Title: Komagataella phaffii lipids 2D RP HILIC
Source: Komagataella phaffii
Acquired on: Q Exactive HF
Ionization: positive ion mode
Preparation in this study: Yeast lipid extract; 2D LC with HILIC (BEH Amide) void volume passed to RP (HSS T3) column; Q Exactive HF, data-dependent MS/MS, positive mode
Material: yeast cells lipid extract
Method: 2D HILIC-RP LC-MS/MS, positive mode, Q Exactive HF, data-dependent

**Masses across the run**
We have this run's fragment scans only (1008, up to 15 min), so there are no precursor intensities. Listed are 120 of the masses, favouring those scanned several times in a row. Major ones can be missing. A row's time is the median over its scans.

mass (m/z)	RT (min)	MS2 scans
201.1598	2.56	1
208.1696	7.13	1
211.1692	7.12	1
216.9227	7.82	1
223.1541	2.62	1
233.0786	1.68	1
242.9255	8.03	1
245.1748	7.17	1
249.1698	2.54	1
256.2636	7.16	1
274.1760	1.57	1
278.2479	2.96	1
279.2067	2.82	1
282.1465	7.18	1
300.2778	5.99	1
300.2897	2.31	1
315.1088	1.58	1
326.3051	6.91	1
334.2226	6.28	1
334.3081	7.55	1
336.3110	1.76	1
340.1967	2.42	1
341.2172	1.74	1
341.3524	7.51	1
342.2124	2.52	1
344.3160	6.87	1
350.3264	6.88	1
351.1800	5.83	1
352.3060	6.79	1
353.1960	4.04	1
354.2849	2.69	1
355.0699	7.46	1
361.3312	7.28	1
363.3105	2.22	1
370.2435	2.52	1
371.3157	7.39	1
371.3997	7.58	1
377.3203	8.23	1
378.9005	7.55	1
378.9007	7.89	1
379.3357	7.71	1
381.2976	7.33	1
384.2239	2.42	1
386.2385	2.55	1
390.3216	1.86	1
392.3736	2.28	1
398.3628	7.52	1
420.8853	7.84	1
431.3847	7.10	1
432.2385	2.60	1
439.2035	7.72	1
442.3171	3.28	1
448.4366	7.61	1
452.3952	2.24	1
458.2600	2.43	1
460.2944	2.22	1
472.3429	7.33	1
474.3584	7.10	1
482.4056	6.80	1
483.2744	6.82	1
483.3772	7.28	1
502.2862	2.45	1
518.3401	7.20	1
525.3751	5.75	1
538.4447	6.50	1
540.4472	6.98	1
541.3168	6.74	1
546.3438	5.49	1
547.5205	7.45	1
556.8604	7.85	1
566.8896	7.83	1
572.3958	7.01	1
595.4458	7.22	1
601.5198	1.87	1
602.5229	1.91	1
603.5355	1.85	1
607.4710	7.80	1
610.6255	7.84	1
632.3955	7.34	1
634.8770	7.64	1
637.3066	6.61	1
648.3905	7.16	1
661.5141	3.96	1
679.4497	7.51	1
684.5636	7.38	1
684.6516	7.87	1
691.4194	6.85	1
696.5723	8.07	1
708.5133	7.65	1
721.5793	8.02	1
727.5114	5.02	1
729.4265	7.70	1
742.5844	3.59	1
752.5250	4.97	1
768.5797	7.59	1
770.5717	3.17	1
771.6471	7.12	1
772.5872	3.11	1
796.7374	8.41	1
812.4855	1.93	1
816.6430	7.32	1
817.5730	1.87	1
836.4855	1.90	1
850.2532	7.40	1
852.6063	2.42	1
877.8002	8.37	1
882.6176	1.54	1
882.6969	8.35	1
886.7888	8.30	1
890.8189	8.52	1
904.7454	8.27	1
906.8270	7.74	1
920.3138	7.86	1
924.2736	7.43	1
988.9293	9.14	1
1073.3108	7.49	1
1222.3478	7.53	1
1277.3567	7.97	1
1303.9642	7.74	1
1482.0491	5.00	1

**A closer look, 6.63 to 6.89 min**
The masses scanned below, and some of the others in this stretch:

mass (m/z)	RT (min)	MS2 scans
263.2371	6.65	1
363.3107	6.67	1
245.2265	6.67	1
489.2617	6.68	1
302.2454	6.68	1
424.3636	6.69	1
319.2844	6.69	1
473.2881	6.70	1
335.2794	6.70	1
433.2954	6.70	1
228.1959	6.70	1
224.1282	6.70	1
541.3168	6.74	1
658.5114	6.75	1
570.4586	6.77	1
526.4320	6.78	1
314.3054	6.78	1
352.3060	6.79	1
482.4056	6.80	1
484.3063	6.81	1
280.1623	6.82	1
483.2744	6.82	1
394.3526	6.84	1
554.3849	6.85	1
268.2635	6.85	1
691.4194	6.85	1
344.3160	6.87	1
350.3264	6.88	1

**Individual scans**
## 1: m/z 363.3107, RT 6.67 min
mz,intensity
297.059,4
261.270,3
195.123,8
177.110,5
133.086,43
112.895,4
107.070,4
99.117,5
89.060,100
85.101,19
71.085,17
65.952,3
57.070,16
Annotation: Tentative: 3,6,9,12-Tetraoxatetracosan-1-ol (C20H42O5, [M+H]+), CCCCCCCCCCCCOCCOCCOCCOCCO, or a close isomer. Chain, branch and double-bond positions are not determined.
Assigned peaks:
  195.123 = C8H19O5+
  107.070 = C4H11O3+
  99.117 = C7H15+
  85.101 = C6H13+
  71.085 = C5H11+
  57.070 = C4H9+

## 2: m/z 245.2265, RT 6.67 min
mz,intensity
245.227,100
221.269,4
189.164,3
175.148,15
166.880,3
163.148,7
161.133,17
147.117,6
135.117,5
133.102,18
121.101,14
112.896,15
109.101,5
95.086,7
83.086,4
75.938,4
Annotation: The ion is C18H29+.
Assigned peaks:
  245.227 = C18H29+ (precursor)
  189.164 = C14H21+ (C4H8 lost)
  175.148 = C13H19+ (C5H10 lost)
  163.148 = C12H19+ (C6H10 lost)
  161.133 = C12H17+ (C6H12 lost)
  147.117 = C11H15+ (C7H14 lost)
  135.117 = C10H15+
  133.102 = C10H13+
  121.101 = C9H13+
  109.101 = C8H13+
  95.086 = C7H11+
  83.086 = C6H11+
Structure candidates, most likely first:
  octadeca-7,9,12,15-tetraen-6-ol, CCC=CCC=CCC=CC=CC(O)CCCCC as [M+H-H2O]+ (0.17)
  octadeca-4,6,9,12-tetraen-3-ol, CCCCCC=CCC=CCC=CC=CC(O)CC as [M+H-H2O]+ (0.08)
  octadeca-3,6,9,12,15-pentaene, CCC=CCC=CCC=CCC=CCC=CCC as [M+H]+ (0.07)
  other (0.68)

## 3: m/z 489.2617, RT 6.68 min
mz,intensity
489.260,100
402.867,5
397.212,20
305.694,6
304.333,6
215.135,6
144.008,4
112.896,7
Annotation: The ion is C29H38NaO5+. This ion alone may not settle the call.

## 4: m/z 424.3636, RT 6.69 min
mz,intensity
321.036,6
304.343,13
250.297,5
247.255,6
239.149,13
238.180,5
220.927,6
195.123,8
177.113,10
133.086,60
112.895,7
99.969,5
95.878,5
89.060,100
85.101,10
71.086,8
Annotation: Tentatively Laureth-5, CCCCCCCCCCCCOCCOCCOCCOCCOCCO or a related isomer (C22H46O6, [M+NH4]+).
Assigned peaks:
  239.149 = C10H23O6+
  195.123 = C8H19O5+
  85.101 = C6H13+
  71.086 = C5H11+

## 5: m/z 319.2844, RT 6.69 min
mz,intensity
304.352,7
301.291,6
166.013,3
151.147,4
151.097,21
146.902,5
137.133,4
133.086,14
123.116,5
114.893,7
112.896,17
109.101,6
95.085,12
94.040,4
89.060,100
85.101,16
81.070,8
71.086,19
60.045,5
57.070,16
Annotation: Likely formula C18H38O4 ([M+H]+, ion C18H39O4+). Likely class: Organooxygen compounds.
Assigned peaks:
  151.097 = C6H15O4+
  123.116 = C9H15+
  109.101 = C8H13+
  95.085 = C7H11+
  85.101 = C6H13+
  81.070 = C6H9+
  71.086 = C5H11+
  57.070 = C4H9+

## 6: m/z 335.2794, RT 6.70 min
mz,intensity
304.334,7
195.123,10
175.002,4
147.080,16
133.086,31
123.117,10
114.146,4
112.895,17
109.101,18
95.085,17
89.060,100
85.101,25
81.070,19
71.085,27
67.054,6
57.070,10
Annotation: Tentatively 2-[2-[2-(2-decoxyethoxy)ethoxy]ethoxy]ethanol, CCCCCCCCCCOCCOCCOCCOCCO or a related isomer (C18H38O5, [M+H]+).
Assigned peaks:
  195.123 = C8H19O5+
  123.117 = C9H15+
  109.101 = C8H13+
  95.085 = C7H11+
  85.101 = C6H13+
  81.070 = C6H9+
  71.085 = C5H11+
  67.054 = C5H7+
  57.070 = C4H9+
Structure candidates for C18H38O5 [M+H]+, most likely first:
  2-[2-[2-(2-decoxyethoxy)ethoxy]ethoxy]ethanol, CCCCCCCCCCOCCOCCOCCOCCO (0.38)
  other (0.62)

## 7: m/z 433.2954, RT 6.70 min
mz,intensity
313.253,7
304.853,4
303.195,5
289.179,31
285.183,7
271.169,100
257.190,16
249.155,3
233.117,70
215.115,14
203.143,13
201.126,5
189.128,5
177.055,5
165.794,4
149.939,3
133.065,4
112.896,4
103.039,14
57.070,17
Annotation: Ion formula probably C26H41O5+.
Assigned peaks:
  313.253 = C22H33O+
  303.195 = C19H27O3+
  289.179 = C18H25O3+
  271.169 = C18H23O2+
  257.190 = C18H25O+
  233.117 = C14H17O3+
  203.143 = C14H19O+
  189.128 = C13H17O+
  177.055 = C10H9O3+
  133.065 = C9H9O+
  103.039 = C4H7O3+
  57.070 = C4H9+

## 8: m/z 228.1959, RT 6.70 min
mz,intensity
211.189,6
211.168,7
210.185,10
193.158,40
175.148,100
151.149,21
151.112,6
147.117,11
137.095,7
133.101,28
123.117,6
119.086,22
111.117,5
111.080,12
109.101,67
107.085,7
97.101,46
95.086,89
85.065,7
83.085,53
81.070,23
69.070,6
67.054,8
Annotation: The ion is C13H26NO2+. Likely class: Fatty Acyls.
Assigned peaks:
  210.185 = C13H24NO+ (H2O lost)
  193.158 = C13H21O+ (H2O + NH3 lost)
  175.148 = C13H19+ (2 H2O + NH3 lost)
  151.149 = C11H19+ (C2H7NO2 lost)
  151.112 = C10H15O+
  147.117 = C11H15+
  133.101 = C10H13+
  123.117 = C9H15+
  119.086 = C9H11+
  111.117 = C8H15+
  111.080 = C7H11O+
  109.101 = C8H13+
  107.085 = C8H11+
  97.101 = C7H13+
  95.086 = C7H11+
  85.065 = C5H9O+
  83.085 = C6H11+
  81.070 = C6H9+
  69.070 = C5H9+
  67.054 = C5H7+

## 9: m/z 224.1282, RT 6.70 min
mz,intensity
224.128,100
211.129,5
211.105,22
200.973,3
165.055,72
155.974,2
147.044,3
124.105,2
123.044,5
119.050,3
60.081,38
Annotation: The ion is C12H18NO3+.
Assigned peaks:
  224.128 = C12H18NO3+ (precursor)
  165.055 = C9H9O3+ (C3H9N lost)
  147.044 = C9H7O2+
  123.044 = C7H7O2+
  60.081 = C3H10N+

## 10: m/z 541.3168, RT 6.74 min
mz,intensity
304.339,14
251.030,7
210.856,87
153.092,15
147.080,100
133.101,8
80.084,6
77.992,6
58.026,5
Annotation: Tentatively Ciclesonide, CC(C)C(=O)OCC(=O)C12OC(C3CCCCC3)OC1CC1C3CCC4=CC(=O)C=CC4(C)C3C(O)CC12C (C32H44O7, [M+H]+).
Assigned peaks:
  153.092 = C9H13O2+
  147.080 = C10H11O+
  133.101 = C10H13+
Structure candidates for C32H44O7 [M+H]+, most likely first:
  Ciclesonide, CC(C)C(=O)OCC(=O)C12OC(C3CCCCC3)OC1CC1C3CCC4=CC(=O)C=CC4(C)C3C(O)CC12C (0.61)
  other (0.39)

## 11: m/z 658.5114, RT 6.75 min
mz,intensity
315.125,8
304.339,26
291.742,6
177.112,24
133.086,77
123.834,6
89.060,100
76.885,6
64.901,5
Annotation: Likely formula C33H68O11 ([M+NH4]+, ion C33H72NO11+).
Assigned peaks:
  177.112 = C8H17O4+
  133.086 = C6H13O3+
  89.060 = C4H9O2+
Structure candidates for C33H68O11 [M+NH4]+, most likely first:
  C13-Alcohol-10-ethoxylate, CCCCCCCCCCCCCOCCOCCOCCOCCOCCOCCOCCOCCOCCOCCO (0.22)
  CCCCCCCCCCCC(C)OCCOCCOCCOCCOCCOCCOCCOCCOCCOCCO (0.20)
  CC(C)CCCCCCCCCCOCCOCCOCCOCCOCCOCCOCCOCCOCCOCCO (0.05)
  other (0.53)

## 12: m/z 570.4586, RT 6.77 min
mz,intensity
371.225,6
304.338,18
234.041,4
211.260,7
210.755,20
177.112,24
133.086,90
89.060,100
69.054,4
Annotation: Likely formula C29H60O9 ([M+NH4]+, ion C29H64NO9+).
Assigned peaks:
  177.112 = C8H17O4+
  133.086 = C6H13O3+
  89.060 = C4H9O2+
Structure candidates for C29H60O9 [M+NH4]+, most likely first:
  CCCCCCCCCCCC(C)OCCOCCOCCOCCOCCOCCOCCOCCO (0.26)
  CCCCCCCCCCCCCOCCOCCOCCOCCOCCOCCOCCOCCO (0.14)
  CCCCCCCCCCC(CC)OCCOCCOCCOCCOCCOCCOCCOCCO (in silico) (0.04)
  CCCCCCC(CCCCCC)OCCOCCOCCOCCOCCOCCOCCOCCO (in silico) (0.03)
  other (0.53)

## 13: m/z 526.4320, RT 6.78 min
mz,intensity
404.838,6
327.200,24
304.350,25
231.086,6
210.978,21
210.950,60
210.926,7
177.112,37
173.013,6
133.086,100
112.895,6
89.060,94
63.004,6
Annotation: Likely formula C27H56O8 ([M+NH4]+, ion C27H60NO8+).
Assigned peaks:
  327.200 = C14H31O8+
Structure candidates for C27H56O8 [M+NH4]+, most likely first:
  CCCCCCCCCCCCCOCCOCCOCCOCCOCCOCCOCCO (0.19)
  CCCCCCCCCCCC(C)OCCOCCOCCOCCOCCOCCOCCO (in silico) (0.10)
  other (0.71)

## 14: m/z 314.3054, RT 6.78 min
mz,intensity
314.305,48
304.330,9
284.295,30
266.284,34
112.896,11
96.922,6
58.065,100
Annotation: The ion is C19H40NO2+.
Assigned peaks:
  314.305 = C19H40NO2+ (precursor)
  284.295 = C18H38NO+ (CH2O lost)
  266.284 = C18H36N+ (CH4O2 lost)
  58.065 = C3H8N+

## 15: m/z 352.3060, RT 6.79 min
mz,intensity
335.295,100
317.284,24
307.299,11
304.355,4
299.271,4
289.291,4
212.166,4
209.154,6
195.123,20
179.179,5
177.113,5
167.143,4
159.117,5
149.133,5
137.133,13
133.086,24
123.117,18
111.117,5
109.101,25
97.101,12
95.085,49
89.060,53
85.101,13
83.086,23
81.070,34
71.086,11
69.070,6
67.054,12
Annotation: Ion formula probably C18H42NO5+. This ion alone may not settle the call.
Assigned peaks:
  195.123 = C8H19O5+
  179.179 = C13H23+
  159.117 = C12H15+
  149.133 = C11H17+
  137.133 = C10H17+
  123.117 = C9H15+
  111.117 = C8H15+
  109.101 = C8H13+
  97.101 = C7H13+
  95.085 = C7H11+
  85.101 = C6H13+
  83.086 = C6H11+
  81.070 = C6H9+
  71.086 = C5H11+
  69.070 = C5H9+
  67.054 = C5H7+

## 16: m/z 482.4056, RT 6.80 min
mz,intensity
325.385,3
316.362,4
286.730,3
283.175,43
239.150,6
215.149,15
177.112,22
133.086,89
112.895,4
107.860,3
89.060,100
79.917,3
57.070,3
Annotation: Likely formula C25H52O7 ([M+NH4]+, ion C25H56NO7+).
Assigned peaks:
  283.175 = C12H27O7+
  239.150 = C10H23O6+
Structure candidates for C25H52O7 [M+NH4]+, most likely first:
  CCCCCCCCCCCCCOCCOCCOCCOCCOCCOCCO (0.28)
  CCCCCCCCCCCC(C)OCCOCCOCCOCCOCCOCCO (in silico) (0.06)
  other (0.66)

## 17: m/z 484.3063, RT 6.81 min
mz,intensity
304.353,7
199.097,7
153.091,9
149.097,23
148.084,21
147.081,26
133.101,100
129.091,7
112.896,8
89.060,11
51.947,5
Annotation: The ion is C29H42NO5+.
Assigned peaks:
  199.097 = C10H15O4+
  153.091 = C9H13O2+
  149.097 = C10H13O+
  147.081 = C10H11O+
  133.101 = C10H13+
  129.091 = C7H13O2+

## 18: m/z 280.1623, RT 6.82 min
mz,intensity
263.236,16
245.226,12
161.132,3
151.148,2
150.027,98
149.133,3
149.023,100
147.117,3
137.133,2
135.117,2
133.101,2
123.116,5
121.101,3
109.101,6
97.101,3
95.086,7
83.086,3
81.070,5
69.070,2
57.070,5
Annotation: Low-mass fragments fit 123.116 C9H15+, 109.101 C8H13+, 95.086 C7H11+, 81.070 C6H9+.

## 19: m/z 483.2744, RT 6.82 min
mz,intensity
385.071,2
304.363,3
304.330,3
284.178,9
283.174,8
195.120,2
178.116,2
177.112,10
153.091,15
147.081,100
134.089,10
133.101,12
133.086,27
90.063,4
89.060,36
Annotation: The ion is C29H39O6+.
Assigned peaks:
  153.091 = C9H13O2+
  147.081 = C10H11O+
  133.101 = C10H13+

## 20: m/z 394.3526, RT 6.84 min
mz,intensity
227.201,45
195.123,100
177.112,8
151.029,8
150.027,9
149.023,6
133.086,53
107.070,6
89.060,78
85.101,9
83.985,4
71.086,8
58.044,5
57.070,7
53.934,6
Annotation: Likely formula C21H44O5 ([M+NH4]+, ion C21H48NO5+). Likely class: Organooxygen compounds.
Assigned peaks:
  195.123 = C8H19O5+
  107.070 = C4H11O3+
  85.101 = C6H13+
  71.086 = C5H11+
  57.070 = C4H9+
Structure candidates for C21H44O5 [M+NH4]+, most likely first:
  2-[2-[2-(2-tridecoxyethoxy)ethoxy]ethoxy]ethanol, CCCCCCCCCCCCCOCCOCCOCCOCCO (0.13)
  2-[2-[2-(2-tridecan-7-yloxyethoxy)ethoxy]ethoxy]ethanol, CCCCCCC(CCCCCC)OCCOCCOCCOCCO (0.06)
  CCCCCCCCCCCC(C)OCCOCCOCCOCCO (in silico) (0.04)
  other (0.77)

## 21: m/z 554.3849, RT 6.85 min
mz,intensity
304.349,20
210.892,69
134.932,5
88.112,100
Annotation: Ion formula probably C34H52NO5+. This ion alone may not settle the call.
Assigned peaks:
  88.112 = C5H14N+

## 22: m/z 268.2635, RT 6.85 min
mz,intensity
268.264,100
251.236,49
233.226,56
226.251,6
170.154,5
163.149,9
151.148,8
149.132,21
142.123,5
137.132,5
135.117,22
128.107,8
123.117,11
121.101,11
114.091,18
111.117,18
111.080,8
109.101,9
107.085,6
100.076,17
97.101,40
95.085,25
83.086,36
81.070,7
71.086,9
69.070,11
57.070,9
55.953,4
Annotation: Tentatively the lipid FA 17:1 amide (C17H33NO, [M+H]+).
Assigned peaks:
  268.264 = C17H34NO+ (precursor)
  251.236 = C17H31O+ (NH3 lost)
  233.226 = C17H29+ (H2O + NH3 lost)
  170.154 = C10H20NO+ (C7H14 lost)
  151.148 = C11H19+
  142.123 = C8H16NO+
  137.132 = C10H17+
  135.117 = C10H15+
  128.107 = C7H14NO+
  123.117 = C9H15+
  121.101 = C9H13+
  114.091 = C6H12NO+
  111.117 = C8H15+
  111.080 = C7H11O+
  109.101 = C8H13+
  107.085 = C8H11+
  100.076 = C5H10NO+
  97.101 = C7H13+
  95.085 = C7H11+
  83.086 = C6H11+
  81.070 = C6H9+
  71.086 = C5H11+
  69.070 = C5H9+
  57.070 = C4H9+

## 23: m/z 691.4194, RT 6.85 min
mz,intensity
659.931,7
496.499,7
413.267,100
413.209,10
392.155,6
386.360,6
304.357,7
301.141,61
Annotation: Ion formula probably C40H60NaO8+.
Assigned peaks:
  413.209 = C26H30NaO3+
  301.141 = C16H22NaO4+

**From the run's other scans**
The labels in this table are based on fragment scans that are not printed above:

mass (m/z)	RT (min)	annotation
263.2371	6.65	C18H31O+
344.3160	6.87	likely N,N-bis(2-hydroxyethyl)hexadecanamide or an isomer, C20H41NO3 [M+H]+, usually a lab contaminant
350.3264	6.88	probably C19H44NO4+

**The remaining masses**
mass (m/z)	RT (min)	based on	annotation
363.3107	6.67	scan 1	tentatively 3,6,9,12-Tetraoxatetracosan-1-ol or an isomer, C20H42O5 [M+H]+, usually a lab contaminant
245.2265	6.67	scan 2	C18H29+
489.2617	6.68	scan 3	probably C29H38NaO5+
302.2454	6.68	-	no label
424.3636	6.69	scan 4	tentatively Laureth-5 or an isomer, C22H46O6 [M+NH4]+, usually a lab contaminant
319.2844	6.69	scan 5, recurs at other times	probably C18H38O4 [M+H]+ (perhaps background, or a peak's tail)
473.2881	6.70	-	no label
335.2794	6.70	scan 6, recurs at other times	tentatively 2-[2-[2-(2-decoxyethoxy)ethoxy]ethoxy]ethanol or an isomer, C18H38O5 [M+H]+, usually a lab contaminant (perhaps background, or a peak's tail)
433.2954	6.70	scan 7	tentatively C26H41O5+
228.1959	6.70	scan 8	C13H26NO2+
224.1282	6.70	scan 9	C12H18NO3+
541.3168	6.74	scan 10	tentatively Ciclesonide, C32H44O7 [M+H]+
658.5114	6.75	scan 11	probably C33H68O11 [M+NH4]+
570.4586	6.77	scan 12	probably C29H60O9 [M+NH4]+
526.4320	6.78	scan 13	probably C27H56O8 [M+NH4]+
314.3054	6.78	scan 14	C19H40NO2+
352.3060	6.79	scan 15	tentatively C18H42NO5+
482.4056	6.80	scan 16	probably C25H52O7 [M+NH4]+
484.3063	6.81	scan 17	C29H42NO5+
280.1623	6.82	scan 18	no label
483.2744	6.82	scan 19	C29H39O6+
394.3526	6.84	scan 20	probably C21H44O5 [M+NH4]+
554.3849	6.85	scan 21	tentatively C34H52NO5+
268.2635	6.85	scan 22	tentatively FA 17:1 amide, C17H33NO [M+H]+
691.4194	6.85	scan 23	tentatively C40H60NaO8+